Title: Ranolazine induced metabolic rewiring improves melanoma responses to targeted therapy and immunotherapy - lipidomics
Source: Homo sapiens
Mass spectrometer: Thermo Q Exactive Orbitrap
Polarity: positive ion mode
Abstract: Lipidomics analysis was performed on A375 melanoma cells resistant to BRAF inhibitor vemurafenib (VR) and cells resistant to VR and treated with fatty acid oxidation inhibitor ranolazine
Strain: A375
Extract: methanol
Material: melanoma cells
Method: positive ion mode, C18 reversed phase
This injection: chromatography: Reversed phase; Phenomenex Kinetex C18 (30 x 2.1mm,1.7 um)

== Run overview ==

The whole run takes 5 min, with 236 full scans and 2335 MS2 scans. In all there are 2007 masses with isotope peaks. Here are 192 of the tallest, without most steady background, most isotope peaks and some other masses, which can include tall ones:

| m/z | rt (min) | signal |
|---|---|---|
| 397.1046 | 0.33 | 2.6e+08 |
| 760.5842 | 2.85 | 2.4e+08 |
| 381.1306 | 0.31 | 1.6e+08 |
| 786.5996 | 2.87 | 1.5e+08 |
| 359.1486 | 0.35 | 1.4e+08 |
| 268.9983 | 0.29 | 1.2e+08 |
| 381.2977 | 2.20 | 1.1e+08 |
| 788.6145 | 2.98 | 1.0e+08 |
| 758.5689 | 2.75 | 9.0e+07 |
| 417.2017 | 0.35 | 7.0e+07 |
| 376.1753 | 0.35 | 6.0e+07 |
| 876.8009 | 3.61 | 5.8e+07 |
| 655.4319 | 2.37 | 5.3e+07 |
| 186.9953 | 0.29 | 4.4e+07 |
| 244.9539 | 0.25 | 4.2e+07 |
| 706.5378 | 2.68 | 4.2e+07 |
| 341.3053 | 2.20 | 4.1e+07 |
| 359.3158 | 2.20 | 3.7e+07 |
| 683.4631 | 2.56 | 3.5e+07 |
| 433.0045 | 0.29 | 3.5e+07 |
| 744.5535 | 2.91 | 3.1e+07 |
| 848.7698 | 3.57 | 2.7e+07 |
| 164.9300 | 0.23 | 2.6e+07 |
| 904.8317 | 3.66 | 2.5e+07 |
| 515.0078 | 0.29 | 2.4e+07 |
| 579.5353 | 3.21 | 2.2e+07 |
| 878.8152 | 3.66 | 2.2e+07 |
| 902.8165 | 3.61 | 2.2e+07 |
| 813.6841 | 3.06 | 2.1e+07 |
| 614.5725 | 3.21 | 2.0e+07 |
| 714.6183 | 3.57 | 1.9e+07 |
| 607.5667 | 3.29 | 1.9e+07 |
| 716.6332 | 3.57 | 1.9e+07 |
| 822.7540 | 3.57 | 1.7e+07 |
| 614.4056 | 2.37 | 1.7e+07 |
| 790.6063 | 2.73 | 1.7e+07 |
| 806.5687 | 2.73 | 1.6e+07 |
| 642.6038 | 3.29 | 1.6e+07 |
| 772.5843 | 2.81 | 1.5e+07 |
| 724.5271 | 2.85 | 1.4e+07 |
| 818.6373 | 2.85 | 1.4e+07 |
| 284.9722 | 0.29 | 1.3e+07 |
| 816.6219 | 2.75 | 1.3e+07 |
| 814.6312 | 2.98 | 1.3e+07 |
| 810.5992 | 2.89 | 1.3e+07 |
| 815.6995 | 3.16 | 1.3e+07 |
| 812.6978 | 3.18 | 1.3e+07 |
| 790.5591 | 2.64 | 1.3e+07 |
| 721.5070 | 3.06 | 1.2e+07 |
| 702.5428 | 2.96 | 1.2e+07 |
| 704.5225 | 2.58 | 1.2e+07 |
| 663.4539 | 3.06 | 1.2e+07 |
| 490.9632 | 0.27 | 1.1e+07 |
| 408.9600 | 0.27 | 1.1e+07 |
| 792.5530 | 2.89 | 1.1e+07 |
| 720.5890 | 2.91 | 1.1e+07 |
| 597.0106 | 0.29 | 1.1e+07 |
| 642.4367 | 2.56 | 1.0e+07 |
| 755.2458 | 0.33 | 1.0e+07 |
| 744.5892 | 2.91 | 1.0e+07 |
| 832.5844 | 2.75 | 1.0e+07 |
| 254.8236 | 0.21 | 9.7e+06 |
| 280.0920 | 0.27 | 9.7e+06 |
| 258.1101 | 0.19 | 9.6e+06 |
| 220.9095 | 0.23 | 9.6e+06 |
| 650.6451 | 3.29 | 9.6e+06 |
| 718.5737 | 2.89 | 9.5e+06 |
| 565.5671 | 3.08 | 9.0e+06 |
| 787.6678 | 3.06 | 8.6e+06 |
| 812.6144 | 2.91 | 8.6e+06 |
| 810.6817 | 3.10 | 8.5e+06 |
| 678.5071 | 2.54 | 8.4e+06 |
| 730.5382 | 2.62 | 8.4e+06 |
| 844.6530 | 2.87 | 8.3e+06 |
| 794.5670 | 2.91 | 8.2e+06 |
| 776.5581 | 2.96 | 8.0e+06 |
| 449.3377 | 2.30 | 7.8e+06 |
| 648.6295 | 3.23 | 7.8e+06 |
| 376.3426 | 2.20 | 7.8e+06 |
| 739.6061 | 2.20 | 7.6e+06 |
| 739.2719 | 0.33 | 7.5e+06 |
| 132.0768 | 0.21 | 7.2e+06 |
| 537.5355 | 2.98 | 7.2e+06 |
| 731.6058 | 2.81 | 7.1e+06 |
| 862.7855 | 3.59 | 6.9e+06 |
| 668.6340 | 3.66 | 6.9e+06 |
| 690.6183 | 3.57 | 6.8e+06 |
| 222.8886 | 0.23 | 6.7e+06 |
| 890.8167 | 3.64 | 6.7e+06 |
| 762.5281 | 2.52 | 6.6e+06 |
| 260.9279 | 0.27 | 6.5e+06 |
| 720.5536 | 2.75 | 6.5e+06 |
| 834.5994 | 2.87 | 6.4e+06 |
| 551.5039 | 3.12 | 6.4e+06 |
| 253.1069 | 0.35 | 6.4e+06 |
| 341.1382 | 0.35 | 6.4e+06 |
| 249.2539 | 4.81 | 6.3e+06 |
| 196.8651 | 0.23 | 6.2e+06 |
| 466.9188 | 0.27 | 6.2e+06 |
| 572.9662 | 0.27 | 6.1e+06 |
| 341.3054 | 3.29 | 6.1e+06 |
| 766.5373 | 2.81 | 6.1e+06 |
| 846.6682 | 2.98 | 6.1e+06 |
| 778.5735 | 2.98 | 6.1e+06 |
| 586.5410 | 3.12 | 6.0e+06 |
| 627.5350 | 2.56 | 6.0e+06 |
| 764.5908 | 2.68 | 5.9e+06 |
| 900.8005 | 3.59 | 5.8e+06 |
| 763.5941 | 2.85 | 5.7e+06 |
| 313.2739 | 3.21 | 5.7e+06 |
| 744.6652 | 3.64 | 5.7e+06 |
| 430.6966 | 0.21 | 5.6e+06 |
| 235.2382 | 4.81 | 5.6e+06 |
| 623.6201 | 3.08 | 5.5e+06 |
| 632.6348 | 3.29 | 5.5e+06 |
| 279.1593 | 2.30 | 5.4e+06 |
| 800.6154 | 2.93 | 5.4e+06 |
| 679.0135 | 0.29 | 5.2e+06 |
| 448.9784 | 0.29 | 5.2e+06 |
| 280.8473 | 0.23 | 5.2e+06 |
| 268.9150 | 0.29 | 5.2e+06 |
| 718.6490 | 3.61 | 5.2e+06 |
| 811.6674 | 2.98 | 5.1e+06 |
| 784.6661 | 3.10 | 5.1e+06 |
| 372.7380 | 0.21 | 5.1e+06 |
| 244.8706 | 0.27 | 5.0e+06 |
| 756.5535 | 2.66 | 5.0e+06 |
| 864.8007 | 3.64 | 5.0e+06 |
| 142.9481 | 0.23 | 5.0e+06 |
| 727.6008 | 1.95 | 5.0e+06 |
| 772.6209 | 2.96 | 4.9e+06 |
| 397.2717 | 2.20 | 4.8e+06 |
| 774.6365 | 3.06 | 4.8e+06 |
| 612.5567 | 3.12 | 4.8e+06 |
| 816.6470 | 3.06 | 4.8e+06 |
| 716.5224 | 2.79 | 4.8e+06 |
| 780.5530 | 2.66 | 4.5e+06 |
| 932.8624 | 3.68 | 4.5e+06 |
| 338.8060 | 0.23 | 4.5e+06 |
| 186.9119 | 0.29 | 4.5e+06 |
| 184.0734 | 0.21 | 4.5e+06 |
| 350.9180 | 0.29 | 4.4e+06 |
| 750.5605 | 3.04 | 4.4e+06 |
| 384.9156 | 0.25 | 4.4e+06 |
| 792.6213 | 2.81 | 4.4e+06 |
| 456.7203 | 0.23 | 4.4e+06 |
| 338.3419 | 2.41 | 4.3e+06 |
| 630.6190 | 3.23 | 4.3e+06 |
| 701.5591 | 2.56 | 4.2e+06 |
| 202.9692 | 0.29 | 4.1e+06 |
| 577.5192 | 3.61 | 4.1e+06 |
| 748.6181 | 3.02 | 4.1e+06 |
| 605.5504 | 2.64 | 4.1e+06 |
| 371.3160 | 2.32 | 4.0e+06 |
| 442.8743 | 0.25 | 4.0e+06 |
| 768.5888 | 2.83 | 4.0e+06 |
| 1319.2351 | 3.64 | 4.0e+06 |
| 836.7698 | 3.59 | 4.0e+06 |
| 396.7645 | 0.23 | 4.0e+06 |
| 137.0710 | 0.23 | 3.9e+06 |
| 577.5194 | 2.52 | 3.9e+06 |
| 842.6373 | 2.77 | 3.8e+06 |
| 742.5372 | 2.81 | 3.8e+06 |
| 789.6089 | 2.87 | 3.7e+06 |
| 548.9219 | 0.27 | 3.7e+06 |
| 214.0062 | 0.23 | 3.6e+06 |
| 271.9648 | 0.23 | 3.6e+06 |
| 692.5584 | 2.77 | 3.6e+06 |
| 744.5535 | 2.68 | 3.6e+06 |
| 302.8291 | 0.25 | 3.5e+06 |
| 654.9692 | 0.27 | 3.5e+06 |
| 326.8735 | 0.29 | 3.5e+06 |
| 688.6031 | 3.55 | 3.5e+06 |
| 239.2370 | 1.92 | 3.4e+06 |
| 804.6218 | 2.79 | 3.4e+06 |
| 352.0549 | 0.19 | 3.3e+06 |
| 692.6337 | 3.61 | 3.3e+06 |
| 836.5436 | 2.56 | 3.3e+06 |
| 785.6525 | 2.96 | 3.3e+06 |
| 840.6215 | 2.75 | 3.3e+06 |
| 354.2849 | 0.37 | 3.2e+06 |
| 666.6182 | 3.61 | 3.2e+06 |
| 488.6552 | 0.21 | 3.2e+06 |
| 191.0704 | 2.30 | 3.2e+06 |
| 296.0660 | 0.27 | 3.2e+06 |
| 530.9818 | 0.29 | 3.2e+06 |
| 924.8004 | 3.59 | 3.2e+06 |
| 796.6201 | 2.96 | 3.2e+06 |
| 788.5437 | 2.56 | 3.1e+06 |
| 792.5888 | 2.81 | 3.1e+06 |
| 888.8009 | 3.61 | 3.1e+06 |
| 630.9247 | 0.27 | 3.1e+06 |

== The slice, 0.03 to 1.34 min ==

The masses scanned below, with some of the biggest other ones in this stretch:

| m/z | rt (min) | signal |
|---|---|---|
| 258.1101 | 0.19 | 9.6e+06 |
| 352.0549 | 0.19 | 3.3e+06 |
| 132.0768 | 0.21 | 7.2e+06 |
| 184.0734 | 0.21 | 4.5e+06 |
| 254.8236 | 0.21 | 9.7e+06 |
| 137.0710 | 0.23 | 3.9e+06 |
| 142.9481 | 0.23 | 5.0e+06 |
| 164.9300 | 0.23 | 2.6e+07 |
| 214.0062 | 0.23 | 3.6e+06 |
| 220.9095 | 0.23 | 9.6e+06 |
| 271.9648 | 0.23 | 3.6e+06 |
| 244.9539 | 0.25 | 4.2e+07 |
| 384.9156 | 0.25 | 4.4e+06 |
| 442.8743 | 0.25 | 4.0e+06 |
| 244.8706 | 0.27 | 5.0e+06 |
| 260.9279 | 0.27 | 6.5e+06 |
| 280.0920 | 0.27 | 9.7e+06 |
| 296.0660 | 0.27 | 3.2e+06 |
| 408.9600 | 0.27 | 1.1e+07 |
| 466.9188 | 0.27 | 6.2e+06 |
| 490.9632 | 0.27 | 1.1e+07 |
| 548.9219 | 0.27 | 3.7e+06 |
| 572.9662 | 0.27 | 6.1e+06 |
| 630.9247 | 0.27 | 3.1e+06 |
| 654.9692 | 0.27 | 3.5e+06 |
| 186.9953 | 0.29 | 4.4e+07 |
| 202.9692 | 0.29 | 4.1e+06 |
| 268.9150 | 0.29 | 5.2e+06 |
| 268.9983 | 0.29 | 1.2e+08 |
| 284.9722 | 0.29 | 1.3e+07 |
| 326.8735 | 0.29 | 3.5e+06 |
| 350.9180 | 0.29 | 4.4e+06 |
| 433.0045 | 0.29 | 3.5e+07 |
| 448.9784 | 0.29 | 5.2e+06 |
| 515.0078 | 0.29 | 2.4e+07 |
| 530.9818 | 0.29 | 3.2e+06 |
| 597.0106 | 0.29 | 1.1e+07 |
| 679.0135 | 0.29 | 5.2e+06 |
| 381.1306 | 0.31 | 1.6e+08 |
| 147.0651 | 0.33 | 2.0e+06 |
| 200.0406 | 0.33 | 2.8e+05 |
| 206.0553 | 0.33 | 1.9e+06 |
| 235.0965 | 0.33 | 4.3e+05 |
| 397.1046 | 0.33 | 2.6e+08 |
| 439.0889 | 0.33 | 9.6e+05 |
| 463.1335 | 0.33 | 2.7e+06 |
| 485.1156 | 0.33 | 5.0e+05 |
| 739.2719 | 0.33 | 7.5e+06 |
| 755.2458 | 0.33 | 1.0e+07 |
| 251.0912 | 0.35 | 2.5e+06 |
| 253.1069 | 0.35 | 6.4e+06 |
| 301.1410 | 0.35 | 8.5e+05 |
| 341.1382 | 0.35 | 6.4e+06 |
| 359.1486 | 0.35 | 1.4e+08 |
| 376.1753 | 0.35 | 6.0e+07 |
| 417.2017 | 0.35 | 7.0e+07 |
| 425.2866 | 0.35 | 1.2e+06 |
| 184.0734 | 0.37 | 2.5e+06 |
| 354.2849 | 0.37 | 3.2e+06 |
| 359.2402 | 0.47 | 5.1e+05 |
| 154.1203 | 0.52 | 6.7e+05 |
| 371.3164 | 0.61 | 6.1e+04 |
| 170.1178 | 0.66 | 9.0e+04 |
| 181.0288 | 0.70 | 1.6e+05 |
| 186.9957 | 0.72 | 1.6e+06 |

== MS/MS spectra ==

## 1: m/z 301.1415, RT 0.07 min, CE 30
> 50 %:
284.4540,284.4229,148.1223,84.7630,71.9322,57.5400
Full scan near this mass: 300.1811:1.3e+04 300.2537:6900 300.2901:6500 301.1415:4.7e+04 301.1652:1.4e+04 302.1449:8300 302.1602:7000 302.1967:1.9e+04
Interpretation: Composition C16H22NaO4+; not identified further. Another ion of the same compound would help confirm this. Some main peaks are unassigned, so the spectrum may be mixed.

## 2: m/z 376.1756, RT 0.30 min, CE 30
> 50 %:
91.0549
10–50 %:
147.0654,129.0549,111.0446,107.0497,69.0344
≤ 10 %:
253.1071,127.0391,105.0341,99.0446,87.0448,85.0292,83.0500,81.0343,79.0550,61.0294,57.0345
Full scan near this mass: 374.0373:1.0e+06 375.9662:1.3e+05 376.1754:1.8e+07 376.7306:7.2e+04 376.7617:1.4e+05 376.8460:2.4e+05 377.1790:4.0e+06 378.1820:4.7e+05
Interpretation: C20H26NO6+; most likely C20H22O6 as [M+NH4]+. No structure assigned. Confidence 1.00.
Candidates for C20H22O6 [M+NH4]+, with the chance of each: OCC(O)C1OC(c2ccccc2)OC2COC(c3ccccc3)OC21, p=15%; OCC1OC(c2ccccc2)OC2C(CO)OC(c3ccccc3)OC12, p=9%; OCC1OC(c2ccccc2)OCC(O)C2OC(c3ccccc3)OC12, p=6%; OC1COC(c2ccccc2)OCC2OC(c3ccccc3)OC2C1O, p=5%; OC1COC(c2ccccc2)OC(C2COC(c3ccccc3)O2)C1O, p=5%; none of these, p=60%
Annotated peaks: m/z 69.0344 C4H5O+; m/z 81.0343 C5H5O+; m/z 83.0500 C5H7O+; m/z 85.0292 C4H5O2+; m/z 91.0549 C7H7+; m/z 105.0341 C7H5O+; m/z 107.0497 C7H7O+; m/z 111.0446 C6H7O2+; m/z 129.0549 C6H9O3+; m/z 147.0654 C6H11O4+

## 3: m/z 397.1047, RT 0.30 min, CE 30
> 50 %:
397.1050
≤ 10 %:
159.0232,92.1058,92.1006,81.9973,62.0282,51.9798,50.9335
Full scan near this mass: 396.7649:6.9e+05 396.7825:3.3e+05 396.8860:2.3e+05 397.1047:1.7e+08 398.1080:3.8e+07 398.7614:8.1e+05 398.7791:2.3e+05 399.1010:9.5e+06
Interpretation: Appears at about the same time as scan 2, and the two masses fit one molecule, C20H22O6, as [M+NH4]+ there and [M+K]+ here. The ion is then C20H22KO6+.

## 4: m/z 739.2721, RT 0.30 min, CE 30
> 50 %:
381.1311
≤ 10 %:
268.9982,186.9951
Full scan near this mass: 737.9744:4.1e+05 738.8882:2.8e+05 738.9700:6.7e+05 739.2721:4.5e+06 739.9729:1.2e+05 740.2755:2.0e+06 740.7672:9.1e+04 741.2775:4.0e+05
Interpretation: Comes out with scan 2, and together they fit one molecule, C20H22O6, as [M+NH4]+ there and [2M+Na]+ here. That would make the ion C40H44NaO12+.
Annotated peaks: m/z 381.1311 C29H17O+

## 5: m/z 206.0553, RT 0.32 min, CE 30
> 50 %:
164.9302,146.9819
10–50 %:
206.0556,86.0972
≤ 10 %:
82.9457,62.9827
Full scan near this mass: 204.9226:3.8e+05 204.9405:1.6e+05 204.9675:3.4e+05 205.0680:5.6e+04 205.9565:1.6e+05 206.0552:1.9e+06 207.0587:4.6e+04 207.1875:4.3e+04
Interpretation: Composition C5H14NNaO4P+; not identified further.

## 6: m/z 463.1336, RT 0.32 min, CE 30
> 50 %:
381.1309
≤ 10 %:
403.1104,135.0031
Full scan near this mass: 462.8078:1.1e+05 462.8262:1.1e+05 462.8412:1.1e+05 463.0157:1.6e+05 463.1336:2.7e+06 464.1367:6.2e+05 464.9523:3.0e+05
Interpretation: Candidate ion formulas, none certain: C23H22F2KN4O2+, score 0.11. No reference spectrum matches.

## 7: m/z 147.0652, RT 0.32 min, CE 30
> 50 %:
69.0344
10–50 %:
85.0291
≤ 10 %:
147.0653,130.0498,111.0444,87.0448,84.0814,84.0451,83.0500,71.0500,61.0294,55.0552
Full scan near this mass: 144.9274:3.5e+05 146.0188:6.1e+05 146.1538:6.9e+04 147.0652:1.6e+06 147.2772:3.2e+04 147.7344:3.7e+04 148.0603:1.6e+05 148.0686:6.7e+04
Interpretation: Comes out with scan 2, which has this ion among its fragments, so it may be a piece formed before the scan. Going by this scan only: Composition C6H11O4+; not identified further. Confidence 1.00. Likely class: Organooxygen compounds.
Annotated peaks: m/z 61.0294 C2H5O2+ (C4H6O2 lost); m/z 69.0344 C4H5O+ (C2H6O3 lost); m/z 83.0500 C5H7O+ (CH2O2 + H2O lost); m/z 85.0291 C4H5O2+ (C2H6O2 lost); m/z 147.0653 C6H11O4+ precursor

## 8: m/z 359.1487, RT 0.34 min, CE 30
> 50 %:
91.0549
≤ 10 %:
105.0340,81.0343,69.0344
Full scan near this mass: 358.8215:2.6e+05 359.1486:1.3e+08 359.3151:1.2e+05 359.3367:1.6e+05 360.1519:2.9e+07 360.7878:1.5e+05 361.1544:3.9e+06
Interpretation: Appears at about the same time as scan 2, and together they fit one molecule, C20H22O6, as [M+NH4]+ there and [M+H]+ here. That would make the ion C20H23O6+.
Annotated peaks: m/z 69.0344 C4H5O+; m/z 91.0549 C7H7+; m/z 105.0340 C7H5O+

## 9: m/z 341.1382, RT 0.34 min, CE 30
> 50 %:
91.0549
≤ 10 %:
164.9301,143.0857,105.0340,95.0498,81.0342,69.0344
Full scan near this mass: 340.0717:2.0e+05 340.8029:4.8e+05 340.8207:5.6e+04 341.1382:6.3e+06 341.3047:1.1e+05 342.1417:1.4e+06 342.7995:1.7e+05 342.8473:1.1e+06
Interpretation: Composition C20H21O5+; not identified further. Confidence 1.00.
Candidates, with the chance of each: c1ccc(C2OCC3OCC4OC(c5ccccc5)OC4C3O2)cc1 as [M+H]+, p=13%; c1ccc(C2OCC3OC4COC(c5ccccc5)OC4C3O2)cc1 as [M+H]+, p=11%; OCC1OC(c2ccccc2)OC2C(CO)OC(c3ccccc3)OC12 as [M+H-H2O]+, p=7%; c1ccc(C2OC3COC(c4ccccc4)OC3C(C3CO3)O2)cc1 as [M+H]+, p=6%; O=C(OC1COC2C(OCc3ccccc3)COC12)c1ccccc1 as [M+H]+, p=5%; none of these, p=58%
Annotated peaks: m/z 69.0344 C4H5O+; m/z 91.0549 C7H7+; m/z 105.0340 C7H5O+

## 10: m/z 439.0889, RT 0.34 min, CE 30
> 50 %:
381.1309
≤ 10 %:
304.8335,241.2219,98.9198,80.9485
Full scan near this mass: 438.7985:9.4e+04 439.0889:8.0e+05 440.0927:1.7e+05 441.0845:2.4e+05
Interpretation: No formula scored well. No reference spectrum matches.

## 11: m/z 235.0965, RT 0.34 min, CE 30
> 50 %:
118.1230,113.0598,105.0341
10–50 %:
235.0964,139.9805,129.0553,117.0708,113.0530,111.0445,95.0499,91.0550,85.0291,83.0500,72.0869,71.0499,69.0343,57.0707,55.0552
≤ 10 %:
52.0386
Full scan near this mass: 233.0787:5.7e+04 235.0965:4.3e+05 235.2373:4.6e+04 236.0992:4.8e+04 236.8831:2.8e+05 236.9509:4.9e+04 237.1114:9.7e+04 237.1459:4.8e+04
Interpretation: Composition C13H15O4+; not identified further. Confidence 0.92.
Candidates, with the chance of each: 10-phenyl-3,6,9,11-tetraoxatricyclo[5.4.0.02,4]undecane, c1ccc(C2OCC3OCC4OC4C3O2)cc1 as [M+H]+, p=12%; 2-phenyl-4,4a,8,8a-tetrahydropyrano[3,2-d][1,3]dioxin-8-ol, OC1C=COC2COC(c3ccccc3)OC12 as [M+H]+, p=7%; OC1COC=CC2OC(c3ccccc3)OC12 as [M+H]+, p=6%; 2-phenyl-4,4a,8,8a-tetrahydropyrano[3,2-d][1,3]dioxin-7-one, O=C1COC2COC(c3ccccc3)OC2C1 as [M+H]+, p=4%; OC1CC(O)C2OC(c3ccccc3)OCC2O1 as [M+H-H2O]+ (in silico), p=4%; none of these, p=67%
Annotated peaks: m/z 55.0552 C4H7+; m/z 57.0707 C4H9+; m/z 69.0343 C4H5O+; m/z 71.0499 C4H7O+; m/z 83.0500 C5H7O+; m/z 85.0291 C4H5O2+; m/z 91.0550 C7H7+; m/z 95.0499 C6H7O+; m/z 105.0341 C7H5O+; m/z 111.0445 C6H7O2+; m/z 113.0598 C6H9O2+; m/z 117.0708 C9H9+; m/z 129.0553 C6H9O3+; m/z 235.0964 C13H15O4+ precursor

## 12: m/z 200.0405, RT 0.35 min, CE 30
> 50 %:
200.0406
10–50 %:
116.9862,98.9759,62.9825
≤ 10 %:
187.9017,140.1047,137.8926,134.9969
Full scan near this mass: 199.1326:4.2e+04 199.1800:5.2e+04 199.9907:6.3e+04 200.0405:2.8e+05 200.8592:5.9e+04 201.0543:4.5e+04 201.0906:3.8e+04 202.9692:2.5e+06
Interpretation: Reads as inorganic or metal-containing ion. Confidence 0.80.

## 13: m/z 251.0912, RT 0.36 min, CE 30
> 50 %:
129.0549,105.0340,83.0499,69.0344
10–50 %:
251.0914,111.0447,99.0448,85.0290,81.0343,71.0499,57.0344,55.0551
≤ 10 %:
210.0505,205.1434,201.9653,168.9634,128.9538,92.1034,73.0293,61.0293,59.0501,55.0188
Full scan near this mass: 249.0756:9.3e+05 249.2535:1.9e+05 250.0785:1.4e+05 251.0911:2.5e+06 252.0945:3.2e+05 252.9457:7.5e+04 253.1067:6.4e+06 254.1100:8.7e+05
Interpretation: Composition C13H15O5+; not identified further. Confidence 0.95.
Annotated peaks: m/z 55.0551 C4H7+; m/z 57.0344 C3H5O+; m/z 61.0293 C2H5O2+; m/z 69.0344 C4H5O+; m/z 71.0499 C4H7O+; m/z 73.0293 C3H5O2+; m/z 81.0343 C5H5O+; m/z 83.0499 C5H7O+; m/z 85.0290 C4H5O2+; m/z 99.0448 C5H7O2+; m/z 105.0340 C7H5O+; m/z 111.0447 C6H7O2+; m/z 129.0549 C6H9O3+; m/z 251.0914 C13H15O5+ precursor

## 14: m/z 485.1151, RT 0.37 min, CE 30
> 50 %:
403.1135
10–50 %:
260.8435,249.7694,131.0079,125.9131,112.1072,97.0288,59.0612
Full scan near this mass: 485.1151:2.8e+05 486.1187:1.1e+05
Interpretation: Low-mass fragments fit 97.0288 C5H5O2+, 59.0612 C2H7N2+. No formula scored well. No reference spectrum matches.

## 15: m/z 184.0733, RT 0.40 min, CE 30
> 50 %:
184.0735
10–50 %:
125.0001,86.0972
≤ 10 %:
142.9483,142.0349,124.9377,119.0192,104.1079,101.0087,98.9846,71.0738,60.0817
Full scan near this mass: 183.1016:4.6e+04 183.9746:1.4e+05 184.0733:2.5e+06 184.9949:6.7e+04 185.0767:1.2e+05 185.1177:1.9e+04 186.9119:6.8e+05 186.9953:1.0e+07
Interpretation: [M]+ of Phosphocholine (C5H15NO4P); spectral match. C(C[N+](C)(C)C)OP(=O)(O)O. (Organic nitrogen compounds / Organonitrogen compounds).
Annotated peaks: m/z 60.0817 C3H10N+ protonated trimethylamine; m/z 86.0972 C5H12N+ (H3PO4 lost); m/z 98.9846 H4O4P+ (C5H11N lost); m/z 104.1079 C5H14NO+ choline; m/z 125.0001 C2H6O4P+ (C3H9N lost); m/z 184.0735 C5H15NO4P+ precursor

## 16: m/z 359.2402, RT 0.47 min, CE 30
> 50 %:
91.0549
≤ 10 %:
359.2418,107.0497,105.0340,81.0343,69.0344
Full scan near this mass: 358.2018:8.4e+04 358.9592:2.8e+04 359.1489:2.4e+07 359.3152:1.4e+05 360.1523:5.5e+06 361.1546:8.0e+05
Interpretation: C17H36NaO6+; most likely C17H36O6 as [M+Na]+. No structure assigned. Confidence 0.87. Likely class: Organooxygen compounds. Another ion of the same compound would help confirm this. The spectrum may be mixed.
Annotated peaks: m/z 69.0344 C4H5O+; m/z 91.0549 C7H7+; m/z 105.0340 C7H5O+; m/z 359.2418 C17H36NaO6+ precursor

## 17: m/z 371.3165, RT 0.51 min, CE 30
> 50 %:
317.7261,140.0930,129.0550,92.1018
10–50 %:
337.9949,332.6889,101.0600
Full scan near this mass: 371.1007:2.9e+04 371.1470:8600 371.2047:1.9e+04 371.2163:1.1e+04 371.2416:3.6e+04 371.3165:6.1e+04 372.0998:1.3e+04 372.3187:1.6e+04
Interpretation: Best ion formula, uncertain: C22H43O4+. Some main peaks are unassigned, so the spectrum may be mixed. The spectrum may be mixed.

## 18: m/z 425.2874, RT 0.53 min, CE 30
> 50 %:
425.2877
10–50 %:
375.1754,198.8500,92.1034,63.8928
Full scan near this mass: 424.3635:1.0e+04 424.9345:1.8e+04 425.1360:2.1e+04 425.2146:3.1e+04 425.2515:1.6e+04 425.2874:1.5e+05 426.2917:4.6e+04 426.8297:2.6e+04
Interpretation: Composition C22H42NaO6+; not identified further. Another ion of the same compound would help confirm this.

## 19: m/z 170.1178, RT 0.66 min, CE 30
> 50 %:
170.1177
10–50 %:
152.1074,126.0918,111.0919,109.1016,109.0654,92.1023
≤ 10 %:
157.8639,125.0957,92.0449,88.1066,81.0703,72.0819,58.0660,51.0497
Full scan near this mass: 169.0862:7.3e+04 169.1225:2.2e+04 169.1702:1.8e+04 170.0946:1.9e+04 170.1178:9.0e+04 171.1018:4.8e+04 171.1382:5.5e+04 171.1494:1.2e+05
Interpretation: Composition C9H16NO2+; not identified further. Confidence 0.99.
Annotated peaks: m/z 58.0660 C3H8N+; m/z 72.0819 C4H10N+ (C5H6O2 lost); m/z 81.0703 C6H9+ (C3H7NO2 lost); m/z 109.0654 C7H9O+ (C2H7NO lost); m/z 109.1016 C8H13+ (CH3NO2 lost); m/z 126.0918 C7H12NO+ (C2H4O lost); m/z 152.1074 C9H14NO+ (H2O lost); m/z 170.1177 C9H16NO2+ precursor

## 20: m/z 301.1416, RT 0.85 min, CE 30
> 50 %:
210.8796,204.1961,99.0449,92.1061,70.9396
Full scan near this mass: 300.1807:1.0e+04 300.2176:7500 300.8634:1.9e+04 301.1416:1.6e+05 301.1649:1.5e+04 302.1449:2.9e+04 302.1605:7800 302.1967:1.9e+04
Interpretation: Best ion formula, uncertain: C16H22NaO4+. Some main peaks are unassigned, so the spectrum may be mixed.

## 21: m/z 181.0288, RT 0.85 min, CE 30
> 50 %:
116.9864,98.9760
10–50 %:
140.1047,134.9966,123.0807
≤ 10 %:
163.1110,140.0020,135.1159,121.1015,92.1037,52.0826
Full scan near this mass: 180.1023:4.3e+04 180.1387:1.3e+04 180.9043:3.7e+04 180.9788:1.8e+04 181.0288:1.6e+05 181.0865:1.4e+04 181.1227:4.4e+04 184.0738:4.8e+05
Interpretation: Likely calcium adduct ion: CaC6H9N2O2+. Confidence 0.52. The spectrum may be mixed.

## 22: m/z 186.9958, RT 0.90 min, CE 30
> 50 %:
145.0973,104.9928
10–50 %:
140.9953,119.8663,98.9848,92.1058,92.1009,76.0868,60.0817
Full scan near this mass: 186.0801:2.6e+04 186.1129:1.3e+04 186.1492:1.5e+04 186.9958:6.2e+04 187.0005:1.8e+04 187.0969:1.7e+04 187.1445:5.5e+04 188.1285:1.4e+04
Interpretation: No formula scored well. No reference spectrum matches. The spectrum may be mixed.

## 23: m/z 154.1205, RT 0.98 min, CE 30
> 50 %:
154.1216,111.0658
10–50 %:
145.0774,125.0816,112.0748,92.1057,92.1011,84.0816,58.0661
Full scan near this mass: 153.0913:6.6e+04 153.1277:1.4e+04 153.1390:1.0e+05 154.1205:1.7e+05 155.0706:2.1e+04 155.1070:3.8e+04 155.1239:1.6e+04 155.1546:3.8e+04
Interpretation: Best ion formula, uncertain: C7H17NNaO+. This scan alone may not settle the call. Confidence 0.71.
Candidates for C7H17NO [M+Na]+, with the chance of each: N,N-diethylpropan-2-amine oxide, CC[N+]([O-])(CC)C(C)C, p=18%; N,N-diethylpropan-1-amine oxide, CCC[N+]([O-])(CC)CC (in silico), p=5%; none of these, p=77%
Annotated peaks: m/z 58.0661 C3H8N+ (C4H9NaO lost); m/z 84.0816 C5H10N+; m/z 112.0748 C4H11NNaO+ (C3H6 lost); m/z 154.1216 C7H17NNaO+ precursor

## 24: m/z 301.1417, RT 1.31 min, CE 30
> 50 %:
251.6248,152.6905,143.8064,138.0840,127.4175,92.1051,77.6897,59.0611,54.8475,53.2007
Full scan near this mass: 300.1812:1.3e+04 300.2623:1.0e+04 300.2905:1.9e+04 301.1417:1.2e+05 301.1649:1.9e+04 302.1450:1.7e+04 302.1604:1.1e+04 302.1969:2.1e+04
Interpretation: Composition C16H22NaO4+; not identified further. Another ion of the same compound would help confirm this. Some main peaks are unassigned, so the spectrum may be mixed.

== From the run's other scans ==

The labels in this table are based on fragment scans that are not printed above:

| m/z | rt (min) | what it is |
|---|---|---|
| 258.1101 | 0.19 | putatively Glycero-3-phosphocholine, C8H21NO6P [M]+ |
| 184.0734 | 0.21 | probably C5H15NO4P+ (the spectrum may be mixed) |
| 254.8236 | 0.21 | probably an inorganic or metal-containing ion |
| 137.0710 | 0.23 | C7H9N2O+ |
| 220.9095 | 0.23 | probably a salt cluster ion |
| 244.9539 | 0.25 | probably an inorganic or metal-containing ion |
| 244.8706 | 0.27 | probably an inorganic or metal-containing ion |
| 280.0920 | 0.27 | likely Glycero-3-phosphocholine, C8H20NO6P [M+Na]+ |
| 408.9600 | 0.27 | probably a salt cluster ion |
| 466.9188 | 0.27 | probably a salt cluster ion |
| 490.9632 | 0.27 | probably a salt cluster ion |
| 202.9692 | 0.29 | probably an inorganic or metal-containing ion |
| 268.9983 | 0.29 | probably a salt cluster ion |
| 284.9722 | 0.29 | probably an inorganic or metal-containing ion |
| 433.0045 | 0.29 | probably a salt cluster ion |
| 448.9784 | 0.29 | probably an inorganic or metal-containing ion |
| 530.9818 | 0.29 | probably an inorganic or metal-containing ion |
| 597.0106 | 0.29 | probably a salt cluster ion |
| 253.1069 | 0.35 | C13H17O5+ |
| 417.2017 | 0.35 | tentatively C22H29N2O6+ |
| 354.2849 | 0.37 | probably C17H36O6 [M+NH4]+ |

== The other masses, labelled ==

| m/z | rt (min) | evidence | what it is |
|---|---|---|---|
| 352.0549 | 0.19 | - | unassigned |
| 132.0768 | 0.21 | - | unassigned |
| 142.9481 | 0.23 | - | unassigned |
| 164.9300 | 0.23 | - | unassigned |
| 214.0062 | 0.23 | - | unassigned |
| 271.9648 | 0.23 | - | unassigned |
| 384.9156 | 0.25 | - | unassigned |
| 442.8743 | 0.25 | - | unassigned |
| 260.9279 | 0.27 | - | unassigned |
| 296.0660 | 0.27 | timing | probably [M+K]+ of the molecule that gives 280.0920 (likely Glycero-3-phosphocholine) |
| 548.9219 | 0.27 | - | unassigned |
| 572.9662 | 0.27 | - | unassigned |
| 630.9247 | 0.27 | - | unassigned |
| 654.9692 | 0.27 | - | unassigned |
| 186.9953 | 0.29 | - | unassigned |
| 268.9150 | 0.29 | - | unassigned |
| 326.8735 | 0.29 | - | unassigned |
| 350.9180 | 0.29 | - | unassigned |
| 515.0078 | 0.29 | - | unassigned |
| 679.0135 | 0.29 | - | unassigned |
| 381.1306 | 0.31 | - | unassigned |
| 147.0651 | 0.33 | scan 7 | C6H11O4+ |
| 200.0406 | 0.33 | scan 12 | probably an inorganic or metal-containing ion |
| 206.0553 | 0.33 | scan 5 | probably C5H14NNaO4P+ |
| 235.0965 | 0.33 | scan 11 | C13H15O4+ |
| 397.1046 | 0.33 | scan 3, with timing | probably [M+K]+ of the molecule that gives 359.1486 (C20H22O6) |
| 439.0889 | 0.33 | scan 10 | unassigned |
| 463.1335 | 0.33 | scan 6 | unassigned |
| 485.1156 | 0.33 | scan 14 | unassigned |
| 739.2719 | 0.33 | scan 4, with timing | probably [2M+Na]+ of the molecule that gives 359.1486 (C20H22O6) |
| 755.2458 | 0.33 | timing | probably [2M+K]+ of the molecule that gives 359.1486 (C20H22O6) |
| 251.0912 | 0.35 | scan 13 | C13H15O5+ |
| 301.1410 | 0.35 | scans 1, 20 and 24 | probably C16H22NaO4+ (the spectrum may be mixed) |
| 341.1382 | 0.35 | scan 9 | C20H21O5+ |
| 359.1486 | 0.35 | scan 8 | probably C20H22O6 [M+H]+ |
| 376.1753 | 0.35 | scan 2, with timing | probably [M+NH4]+ of the molecule that gives 359.1486 (C20H22O6) |
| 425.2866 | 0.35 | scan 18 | probably C22H42NaO6+ |
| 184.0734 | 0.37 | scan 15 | putatively Phosphocholine, C5H15NO4P [M]+ |
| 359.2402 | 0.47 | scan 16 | probably C17H36O6 [M+Na]+ (the spectrum may be mixed) |
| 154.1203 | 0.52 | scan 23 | tentatively C7H17NNaO+ |
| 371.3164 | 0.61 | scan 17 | tentatively C22H43O4+ (the spectrum may be mixed) |
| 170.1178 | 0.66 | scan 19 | C9H16NO2+ |
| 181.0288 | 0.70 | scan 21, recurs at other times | probably a calcium adduct ion (perhaps background, or a peak's tail) |
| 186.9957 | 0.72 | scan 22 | unassigned |

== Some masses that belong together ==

- At 0.27 min, 2 masses probably come from one molecule, likely Glycero-3-phosphocholine (C8H20NO6P): 280.0920 [M+Na]+ and 296.0660 [M+K]+.
- At 0.35 min, 5 masses probably come from one molecule, C20H22O6: 359.1486 [M+H]+, 376.1753 [M+NH4]+, 397.1046 [M+K]+, 739.2719 [2M+Na]+ and 755.2458 [2M+K]+.